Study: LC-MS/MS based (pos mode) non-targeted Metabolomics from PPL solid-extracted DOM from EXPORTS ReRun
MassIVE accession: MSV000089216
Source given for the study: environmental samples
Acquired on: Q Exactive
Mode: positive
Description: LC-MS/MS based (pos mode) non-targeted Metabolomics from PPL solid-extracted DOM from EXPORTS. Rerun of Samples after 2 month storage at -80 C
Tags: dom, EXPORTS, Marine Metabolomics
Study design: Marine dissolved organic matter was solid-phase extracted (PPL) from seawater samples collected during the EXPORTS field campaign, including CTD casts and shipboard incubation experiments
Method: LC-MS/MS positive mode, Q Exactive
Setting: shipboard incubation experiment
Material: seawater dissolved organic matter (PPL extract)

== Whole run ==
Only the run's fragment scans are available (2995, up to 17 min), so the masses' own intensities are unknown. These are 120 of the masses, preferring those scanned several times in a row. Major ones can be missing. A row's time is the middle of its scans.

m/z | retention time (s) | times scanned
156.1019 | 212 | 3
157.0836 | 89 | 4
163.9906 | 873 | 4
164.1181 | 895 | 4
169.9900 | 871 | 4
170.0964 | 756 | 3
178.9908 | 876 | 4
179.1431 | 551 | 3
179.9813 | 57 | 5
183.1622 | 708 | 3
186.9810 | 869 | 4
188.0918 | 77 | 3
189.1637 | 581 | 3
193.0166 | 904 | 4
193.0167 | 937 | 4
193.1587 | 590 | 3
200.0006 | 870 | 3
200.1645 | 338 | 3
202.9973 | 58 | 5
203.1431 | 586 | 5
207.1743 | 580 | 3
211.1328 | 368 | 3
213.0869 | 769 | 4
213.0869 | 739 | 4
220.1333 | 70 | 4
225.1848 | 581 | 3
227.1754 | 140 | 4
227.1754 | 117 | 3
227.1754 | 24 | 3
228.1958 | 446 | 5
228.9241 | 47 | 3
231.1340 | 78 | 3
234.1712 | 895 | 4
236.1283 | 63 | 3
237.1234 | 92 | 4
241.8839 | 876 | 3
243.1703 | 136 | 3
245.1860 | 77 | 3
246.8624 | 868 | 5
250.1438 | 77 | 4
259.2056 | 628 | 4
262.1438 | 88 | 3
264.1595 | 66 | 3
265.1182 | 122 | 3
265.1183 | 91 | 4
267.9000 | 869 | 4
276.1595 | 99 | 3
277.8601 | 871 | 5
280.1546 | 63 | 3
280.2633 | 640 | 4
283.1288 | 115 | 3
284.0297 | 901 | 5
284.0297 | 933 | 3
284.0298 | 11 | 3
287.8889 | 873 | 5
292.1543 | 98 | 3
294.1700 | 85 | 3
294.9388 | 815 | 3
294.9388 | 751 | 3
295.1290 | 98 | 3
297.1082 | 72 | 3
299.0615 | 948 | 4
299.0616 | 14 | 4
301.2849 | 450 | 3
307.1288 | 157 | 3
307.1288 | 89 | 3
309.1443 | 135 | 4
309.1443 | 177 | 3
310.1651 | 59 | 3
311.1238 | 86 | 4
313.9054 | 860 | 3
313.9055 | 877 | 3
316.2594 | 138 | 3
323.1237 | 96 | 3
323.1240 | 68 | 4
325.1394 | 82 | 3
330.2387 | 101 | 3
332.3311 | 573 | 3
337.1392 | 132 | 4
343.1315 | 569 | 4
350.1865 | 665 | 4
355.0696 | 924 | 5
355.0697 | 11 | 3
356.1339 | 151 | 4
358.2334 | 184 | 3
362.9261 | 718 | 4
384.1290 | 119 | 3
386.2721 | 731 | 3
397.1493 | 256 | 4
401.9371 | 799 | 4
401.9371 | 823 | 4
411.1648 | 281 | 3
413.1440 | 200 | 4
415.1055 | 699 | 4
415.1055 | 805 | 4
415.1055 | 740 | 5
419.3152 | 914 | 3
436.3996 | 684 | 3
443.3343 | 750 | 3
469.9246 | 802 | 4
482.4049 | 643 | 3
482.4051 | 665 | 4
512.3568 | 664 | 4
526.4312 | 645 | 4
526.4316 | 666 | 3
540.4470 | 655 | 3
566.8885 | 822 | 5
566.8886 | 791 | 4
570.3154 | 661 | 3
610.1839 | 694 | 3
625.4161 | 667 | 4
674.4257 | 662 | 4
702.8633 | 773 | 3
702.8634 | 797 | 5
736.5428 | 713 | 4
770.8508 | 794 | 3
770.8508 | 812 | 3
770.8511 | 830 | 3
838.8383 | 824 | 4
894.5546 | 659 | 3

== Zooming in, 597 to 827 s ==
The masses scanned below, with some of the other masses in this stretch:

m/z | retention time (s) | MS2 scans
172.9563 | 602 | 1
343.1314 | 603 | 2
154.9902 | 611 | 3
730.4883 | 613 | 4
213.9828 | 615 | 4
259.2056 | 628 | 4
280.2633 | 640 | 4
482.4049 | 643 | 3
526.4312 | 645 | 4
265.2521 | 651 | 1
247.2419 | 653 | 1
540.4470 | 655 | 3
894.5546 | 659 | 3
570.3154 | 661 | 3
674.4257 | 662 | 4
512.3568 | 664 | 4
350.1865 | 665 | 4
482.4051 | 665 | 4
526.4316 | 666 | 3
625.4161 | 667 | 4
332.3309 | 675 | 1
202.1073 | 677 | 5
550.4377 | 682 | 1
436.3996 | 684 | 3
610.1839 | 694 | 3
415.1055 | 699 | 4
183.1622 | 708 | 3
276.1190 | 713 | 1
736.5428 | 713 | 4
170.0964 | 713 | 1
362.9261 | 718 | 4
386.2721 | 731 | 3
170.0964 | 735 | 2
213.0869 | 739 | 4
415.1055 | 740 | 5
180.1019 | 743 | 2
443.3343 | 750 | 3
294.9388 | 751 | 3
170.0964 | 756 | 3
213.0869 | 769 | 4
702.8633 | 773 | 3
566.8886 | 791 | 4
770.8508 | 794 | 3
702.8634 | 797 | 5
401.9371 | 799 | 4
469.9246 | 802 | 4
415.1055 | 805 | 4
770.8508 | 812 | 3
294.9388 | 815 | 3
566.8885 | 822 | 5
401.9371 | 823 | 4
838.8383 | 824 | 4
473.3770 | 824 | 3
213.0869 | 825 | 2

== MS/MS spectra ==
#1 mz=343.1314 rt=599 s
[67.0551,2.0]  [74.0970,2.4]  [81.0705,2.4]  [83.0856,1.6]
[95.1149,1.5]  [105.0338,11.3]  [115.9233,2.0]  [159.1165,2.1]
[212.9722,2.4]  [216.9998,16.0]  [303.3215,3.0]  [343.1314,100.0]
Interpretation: Low-mass fragments fit 83.0856 C6H11+, 81.0705 C6H9+, 74.0970 C4H12N+.

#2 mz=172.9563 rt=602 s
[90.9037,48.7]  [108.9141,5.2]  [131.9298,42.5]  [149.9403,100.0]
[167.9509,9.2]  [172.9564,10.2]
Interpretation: Likely inorganic or metal-containing ion. Estimated probability 0.80.

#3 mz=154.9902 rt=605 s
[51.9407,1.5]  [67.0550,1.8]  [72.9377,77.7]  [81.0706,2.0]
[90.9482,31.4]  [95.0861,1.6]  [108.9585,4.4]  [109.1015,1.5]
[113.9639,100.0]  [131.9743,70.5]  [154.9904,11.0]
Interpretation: Likely inorganic or metal-containing ion. Estimated probability 0.80.

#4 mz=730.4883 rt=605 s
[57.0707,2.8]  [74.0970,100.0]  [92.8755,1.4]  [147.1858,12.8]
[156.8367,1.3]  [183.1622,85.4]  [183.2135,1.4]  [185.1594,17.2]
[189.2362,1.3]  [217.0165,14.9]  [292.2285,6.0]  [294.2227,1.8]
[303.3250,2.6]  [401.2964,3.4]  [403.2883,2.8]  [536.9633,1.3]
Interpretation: Ranked ion formulas (unconfirmed): C42H68NO9+ 0.52. Top candidate: [M+H]+ of C42H67NO9. Assuming C42H68NO9+: peaks explained: 292.2285 C18H30NO2+, 74.0970 C4H12N+.

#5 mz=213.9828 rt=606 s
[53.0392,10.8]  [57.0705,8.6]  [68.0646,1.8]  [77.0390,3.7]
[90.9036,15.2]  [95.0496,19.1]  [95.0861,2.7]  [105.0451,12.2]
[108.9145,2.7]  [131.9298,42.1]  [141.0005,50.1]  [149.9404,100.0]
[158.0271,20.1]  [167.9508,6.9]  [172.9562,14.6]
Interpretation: Likely inorganic or metal-containing ion. This scan alone may not settle the call. Estimated probability 0.78.

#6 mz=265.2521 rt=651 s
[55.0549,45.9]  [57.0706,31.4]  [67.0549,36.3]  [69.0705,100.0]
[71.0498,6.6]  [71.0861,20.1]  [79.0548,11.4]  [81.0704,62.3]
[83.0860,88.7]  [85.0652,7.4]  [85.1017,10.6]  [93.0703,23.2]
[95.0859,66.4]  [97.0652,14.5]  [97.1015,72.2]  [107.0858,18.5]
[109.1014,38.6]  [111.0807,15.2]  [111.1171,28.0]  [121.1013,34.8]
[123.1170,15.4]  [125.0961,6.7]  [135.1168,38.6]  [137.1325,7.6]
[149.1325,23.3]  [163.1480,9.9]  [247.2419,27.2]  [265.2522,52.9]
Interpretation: [M+H-H2O]+ of FA 18:1, C18H34O2; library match, given at the level the spectrum supports.
Peak assignments:
  265.2522 = C18H33O+ (precursor)
  247.2419 = C18H31+ (H2O lost)
  163.1480 = C12H19+ (C6H14O lost)
  149.1325 = C11H17+ (C7H16O lost)
  137.1325 = C10H17+ (C8H16O lost)
  135.1168 = C10H15+ (C8H18O lost)
  125.0961 = C8H13O+ (C10H20 lost)
  123.1170 = C9H15+ (C9H18O lost)
  121.1013 = C9H13+ (C9H20O lost)
  111.1171 = C8H15+ (C10H18O lost)
  111.0807 = C7H11O+ (C11H22 lost)
  109.1014 = C8H13+ (C10H20O lost)
  107.0858 = C8H11+ (C10H22O lost)
  97.1015 = C7H13+ (C11H20O lost)
  97.0652 = C6H9O+ (C12H24 lost)
  95.0859 = C7H11+ (C11H22O lost)
  93.0703 = C7H9+ (C11H24O lost)
  85.1017 = C6H13+ (C12H20O lost)
  85.0652 = C5H9O+ (C13H24 lost)
  83.0860 = C6H11+ (C12H22O lost)
  81.0704 = C6H9+ (C12H24O lost)
  79.0548 = C6H7+ (C12H26O lost)
  71.0861 = C5H11+ (C13H22O lost)
  71.0498 = C4H7O+ (C14H26 lost)
  69.0705 = C5H9+ (C13H24O lost)
  67.0549 = C5H7+ (C13H26O lost)
  57.0706 = C4H9+
  55.0549 = C4H7+

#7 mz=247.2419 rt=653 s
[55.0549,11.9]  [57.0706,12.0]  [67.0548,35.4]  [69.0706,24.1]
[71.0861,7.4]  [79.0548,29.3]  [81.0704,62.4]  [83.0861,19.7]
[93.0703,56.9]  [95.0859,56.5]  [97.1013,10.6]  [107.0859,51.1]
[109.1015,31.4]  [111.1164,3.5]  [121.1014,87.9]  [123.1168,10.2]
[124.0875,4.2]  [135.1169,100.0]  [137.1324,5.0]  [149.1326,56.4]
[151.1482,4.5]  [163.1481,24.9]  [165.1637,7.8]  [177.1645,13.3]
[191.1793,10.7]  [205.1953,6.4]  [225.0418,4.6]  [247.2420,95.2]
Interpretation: Elutes with scan 6, and together they fit one molecule, C18H34O2, as [M+H-H2O]+ there and [M+H-2H2O]+ here. So this ion is probably C18H31+.
Peak assignments:
  247.2420 = C18H31+ (precursor)
  205.1953 = C15H25+ (C3H6 lost)
  191.1793 = C14H23+ (C4H8 lost)
  177.1645 = C13H21+ (C5H10 lost)
  165.1637 = C12H21+ (C6H10 lost)
  163.1481 = C12H19+ (C6H12 lost)
  151.1482 = C11H19+ (C7H12 lost)
  149.1326 = C11H17+ (C7H14 lost)
  137.1324 = C10H17+ (C8H14 lost)
  135.1169 = C10H15+ (C8H16 lost)
  123.1168 = C9H15+ (C9H16 lost)
  121.1014 = C9H13+ (C9H18 lost)
  109.1015 = C8H13+ (C10H18 lost)
  107.0859 = C8H11+ (C10H20 lost)
  97.1013 = C7H13+ (C11H18 lost)
  95.0859 = C7H11+ (C11H20 lost)
  93.0703 = C7H9+ (C11H22 lost)
  83.0861 = C6H11+ (C12H20 lost)
  81.0704 = C6H9+ (C12H22 lost)
  79.0548 = C6H7+ (C12H24 lost)
  71.0861 = C5H11+ (C13H20 lost)
  69.0706 = C5H9+ (C13H22 lost)
  67.0548 = C5H7+ (C13H24 lost)
  57.0706 = C4H9+ (C14H22 lost)
  55.0549 = C4H7+ (C14H24 lost)

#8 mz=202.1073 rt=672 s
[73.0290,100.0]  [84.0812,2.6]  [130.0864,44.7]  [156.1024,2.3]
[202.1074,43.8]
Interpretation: Composition C9H16NO4+; not identified further. Estimated probability 0.99. Class: Carboxylic acids and derivatives.
Peak assignments:
  202.1074 = C9H16NO4+ (precursor)
  130.0864 = C6H12NO2+ (C3H4O2 lost)
  73.0290 = C3H5O2+ (C6H11NO2 lost)

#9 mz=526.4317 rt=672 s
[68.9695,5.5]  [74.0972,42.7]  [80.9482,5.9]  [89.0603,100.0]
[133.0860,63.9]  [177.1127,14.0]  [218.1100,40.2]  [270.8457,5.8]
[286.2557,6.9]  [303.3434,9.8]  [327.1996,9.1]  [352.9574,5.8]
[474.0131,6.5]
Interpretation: Composition C27H60NO8+; not identified further. Estimated probability 0.91. Class: Organooxygen compounds.

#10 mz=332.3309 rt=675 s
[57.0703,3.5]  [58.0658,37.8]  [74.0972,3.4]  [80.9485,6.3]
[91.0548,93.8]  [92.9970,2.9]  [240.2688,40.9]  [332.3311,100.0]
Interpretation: [M]+ of C23H42N: Benzyl-dimethyl-tetradecylammonium, CCCCCCCCCCCCCC[N+](C)(C)Cc1ccccc1, or an isomer much like it. Estimated probability 0.96. Class: Benzene and substituted derivatives.
Peak assignments:
  332.3311 = C23H42N+ (precursor)
  240.2688 = C16H34N+ (C7H8 lost)
  91.0548 = C7H7+
  58.0658 = C3H8N+
Possible structures for C23H42N [M]+ (probability):
  Benzyl-dimethyl-tetradecylammonium, CCCCCCCCCCCCCC[N+](C)(C)Cc1ccccc1, p=48%
  not listed, p=52%

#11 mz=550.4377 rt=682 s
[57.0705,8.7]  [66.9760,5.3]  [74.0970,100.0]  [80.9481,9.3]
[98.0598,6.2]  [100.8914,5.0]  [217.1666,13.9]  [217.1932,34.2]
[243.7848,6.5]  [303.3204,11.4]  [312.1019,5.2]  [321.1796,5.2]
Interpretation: Low-mass fragments fit 98.0598 C5H8NO+, 74.0970 C4H12N+.

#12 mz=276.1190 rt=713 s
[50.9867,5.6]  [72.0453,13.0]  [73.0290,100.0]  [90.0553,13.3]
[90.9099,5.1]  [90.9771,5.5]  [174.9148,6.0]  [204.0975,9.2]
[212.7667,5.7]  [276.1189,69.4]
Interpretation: Composition C10H18N3O6+; not identified further. Estimated probability 0.96.
Peak assignments:
  276.1189 = C10H18N3O6+ (precursor)
  204.0975 = C7H14N3O4+ (C3H4O2 lost)
  90.0553 = C3H8NO2+ (C7H10N2O4 lost)
  73.0290 = C3H5O2+
  72.0453 = C3H6NO+

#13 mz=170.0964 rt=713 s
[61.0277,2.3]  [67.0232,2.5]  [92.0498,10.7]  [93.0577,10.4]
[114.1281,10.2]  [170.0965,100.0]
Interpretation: Composition C12H12N+; not identified further. Estimated probability 1.00.
Peak assignments:
  170.0965 = C12H12N+ (precursor)
  93.0577 = C6H7N+•
  92.0498 = C6H6N+ (C6H6 lost)

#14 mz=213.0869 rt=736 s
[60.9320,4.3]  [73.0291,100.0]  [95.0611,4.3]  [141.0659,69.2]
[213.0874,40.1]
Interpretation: Composition C9H13N2O4+; not identified further. Estimated probability 0.99.
Peak assignments:
  213.0874 = C9H13N2O4+ (precursor)
  141.0659 = C6H9N2O2+ (C3H4O2 lost)
  95.0611 = C5H7N2+ (C4H6O4 lost)
  73.0291 = C3H5O2+ (C6H8N2O2 lost)

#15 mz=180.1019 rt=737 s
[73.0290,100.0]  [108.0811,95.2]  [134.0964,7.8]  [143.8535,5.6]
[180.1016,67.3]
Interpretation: Composition C10H14NO2+; not identified further. Estimated probability 1.00.
Peak assignments:
  180.1016 = C10H14NO2+ (precursor)
  134.0964 = C9H12N+ (CH2O2 lost)
  108.0811 = C7H10N+ (C3H4O2 lost)
  73.0290 = C3H5O2+ (C7H9N lost)
Possible structures for C10H13NO2 [M+H]+ (probability):
  3-hydroxy-N-(4-methylphenyl)propanamide, Cc1ccc(NC(=O)CCO)cc1, p=7%
  5-(3-hydroxypropionyl)-2,3-dihydro-1H-pyrrolizine, O=C(CCO)c1ccc2n1CCC2, p=3%
  not listed, p=90%

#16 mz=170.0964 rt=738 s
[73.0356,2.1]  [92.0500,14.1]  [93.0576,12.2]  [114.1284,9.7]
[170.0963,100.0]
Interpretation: Composition C12H12N+; not identified further. Estimated probability 1.00. Class: Benzene and substituted derivatives.
Peak assignments:
  170.0963 = C12H12N+ (precursor)
  93.0576 = C6H7N+•
  92.0500 = C6H6N+ (C6H6 lost)

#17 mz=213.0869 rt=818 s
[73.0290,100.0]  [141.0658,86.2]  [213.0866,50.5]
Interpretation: Likely formula C9H12N2O4 ([M+H]+, ion C9H13N2O4+). Estimated probability 0.84.
Peak assignments:
  213.0866 = C9H13N2O4+ (precursor)
  141.0658 = C6H9N2O2+ (C3H4O2 lost)
  73.0290 = C3H5O2+ (C6H8N2O2 lost)
Possible structures for C9H12N2O4 [M+H]+ (probability):
  3-[3-(2-carboxyethyl)imidazol-3-ium-1-yl]propanoic acid, O=C([O-])CC[n+]1ccn(CCC(=O)O)c1, p=15%
  not listed, p=85%

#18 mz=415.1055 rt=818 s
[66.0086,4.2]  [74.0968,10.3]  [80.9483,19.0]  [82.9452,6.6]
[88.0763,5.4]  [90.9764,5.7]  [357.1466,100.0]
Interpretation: Low-mass fragments fit 88.0763 C4H10NO+, 74.0968 C4H12N+.

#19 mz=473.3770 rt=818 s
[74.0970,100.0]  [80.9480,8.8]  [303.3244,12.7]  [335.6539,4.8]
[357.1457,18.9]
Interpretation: Low-mass fragments fit 74.0970 C4H12N+. Ranked ion formulas (unconfirmed): C26H53N2O3S+ 0.14.

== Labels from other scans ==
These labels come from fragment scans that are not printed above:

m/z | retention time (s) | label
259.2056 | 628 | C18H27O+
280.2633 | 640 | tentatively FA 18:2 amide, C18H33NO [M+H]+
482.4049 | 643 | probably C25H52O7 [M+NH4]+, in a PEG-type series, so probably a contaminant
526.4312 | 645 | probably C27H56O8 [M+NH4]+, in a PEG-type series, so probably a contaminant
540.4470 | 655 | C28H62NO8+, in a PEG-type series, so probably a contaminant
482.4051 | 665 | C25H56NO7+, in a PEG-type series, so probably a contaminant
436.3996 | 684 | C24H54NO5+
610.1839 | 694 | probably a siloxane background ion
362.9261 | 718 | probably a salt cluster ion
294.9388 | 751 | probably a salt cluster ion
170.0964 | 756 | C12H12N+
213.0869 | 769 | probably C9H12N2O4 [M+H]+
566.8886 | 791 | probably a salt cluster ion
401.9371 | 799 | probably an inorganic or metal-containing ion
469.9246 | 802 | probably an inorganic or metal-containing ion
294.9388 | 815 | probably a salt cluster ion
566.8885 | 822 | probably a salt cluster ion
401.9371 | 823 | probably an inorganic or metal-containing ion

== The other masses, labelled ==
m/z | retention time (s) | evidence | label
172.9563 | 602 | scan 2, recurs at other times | probably an inorganic or metal-containing ion (perhaps background, or a peak's tail)
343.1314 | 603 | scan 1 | no label
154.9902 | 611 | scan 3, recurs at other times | probably an inorganic or metal-containing ion (perhaps background, or a peak's tail)
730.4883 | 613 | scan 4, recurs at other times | no label (perhaps background, or a peak's tail)
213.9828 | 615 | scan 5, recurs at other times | probably an inorganic or metal-containing ion (perhaps background, or a peak's tail)
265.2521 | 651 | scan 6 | putatively FA 18:1, C18H34O2 [M+H-H2O]+
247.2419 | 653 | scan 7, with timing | probably [M+H-2H2O]+ of the molecule that gives 265.2521 (putatively FA 18:1)
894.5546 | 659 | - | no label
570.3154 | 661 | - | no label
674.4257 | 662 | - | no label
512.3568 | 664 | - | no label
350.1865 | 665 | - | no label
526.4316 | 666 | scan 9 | C27H60NO8+, in a PEG-type series, so probably a contaminant
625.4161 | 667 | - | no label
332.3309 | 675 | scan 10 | Benzyl-dimethyl-tetradecylammonium or an isomer, C23H42N [M]+, usually a lab contaminant
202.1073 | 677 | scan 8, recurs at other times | C9H16NO4+ (perhaps background, or a peak's tail)
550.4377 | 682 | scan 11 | no label
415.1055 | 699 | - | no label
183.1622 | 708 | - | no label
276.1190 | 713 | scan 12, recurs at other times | C10H18N3O6+ (perhaps background, or a peak's tail)
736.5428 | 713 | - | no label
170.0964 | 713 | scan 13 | C12H12N+
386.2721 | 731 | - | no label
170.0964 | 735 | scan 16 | C12H12N+
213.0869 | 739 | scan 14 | C9H13N2O4+
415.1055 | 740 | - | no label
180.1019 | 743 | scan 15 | C10H14NO2+
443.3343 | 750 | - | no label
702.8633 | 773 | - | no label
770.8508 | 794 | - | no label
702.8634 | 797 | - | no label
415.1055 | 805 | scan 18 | no label
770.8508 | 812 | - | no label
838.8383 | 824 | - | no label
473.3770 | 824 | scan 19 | no label
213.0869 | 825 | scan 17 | probably C9H12N2O4 [M+H]+

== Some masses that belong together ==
- At 651 s, 2 masses probably come from one molecule, putatively FA 18:1 (C18H34O2): 265.2521 [M+H-H2O]+ and 247.2419 [M+H-2H2O]+.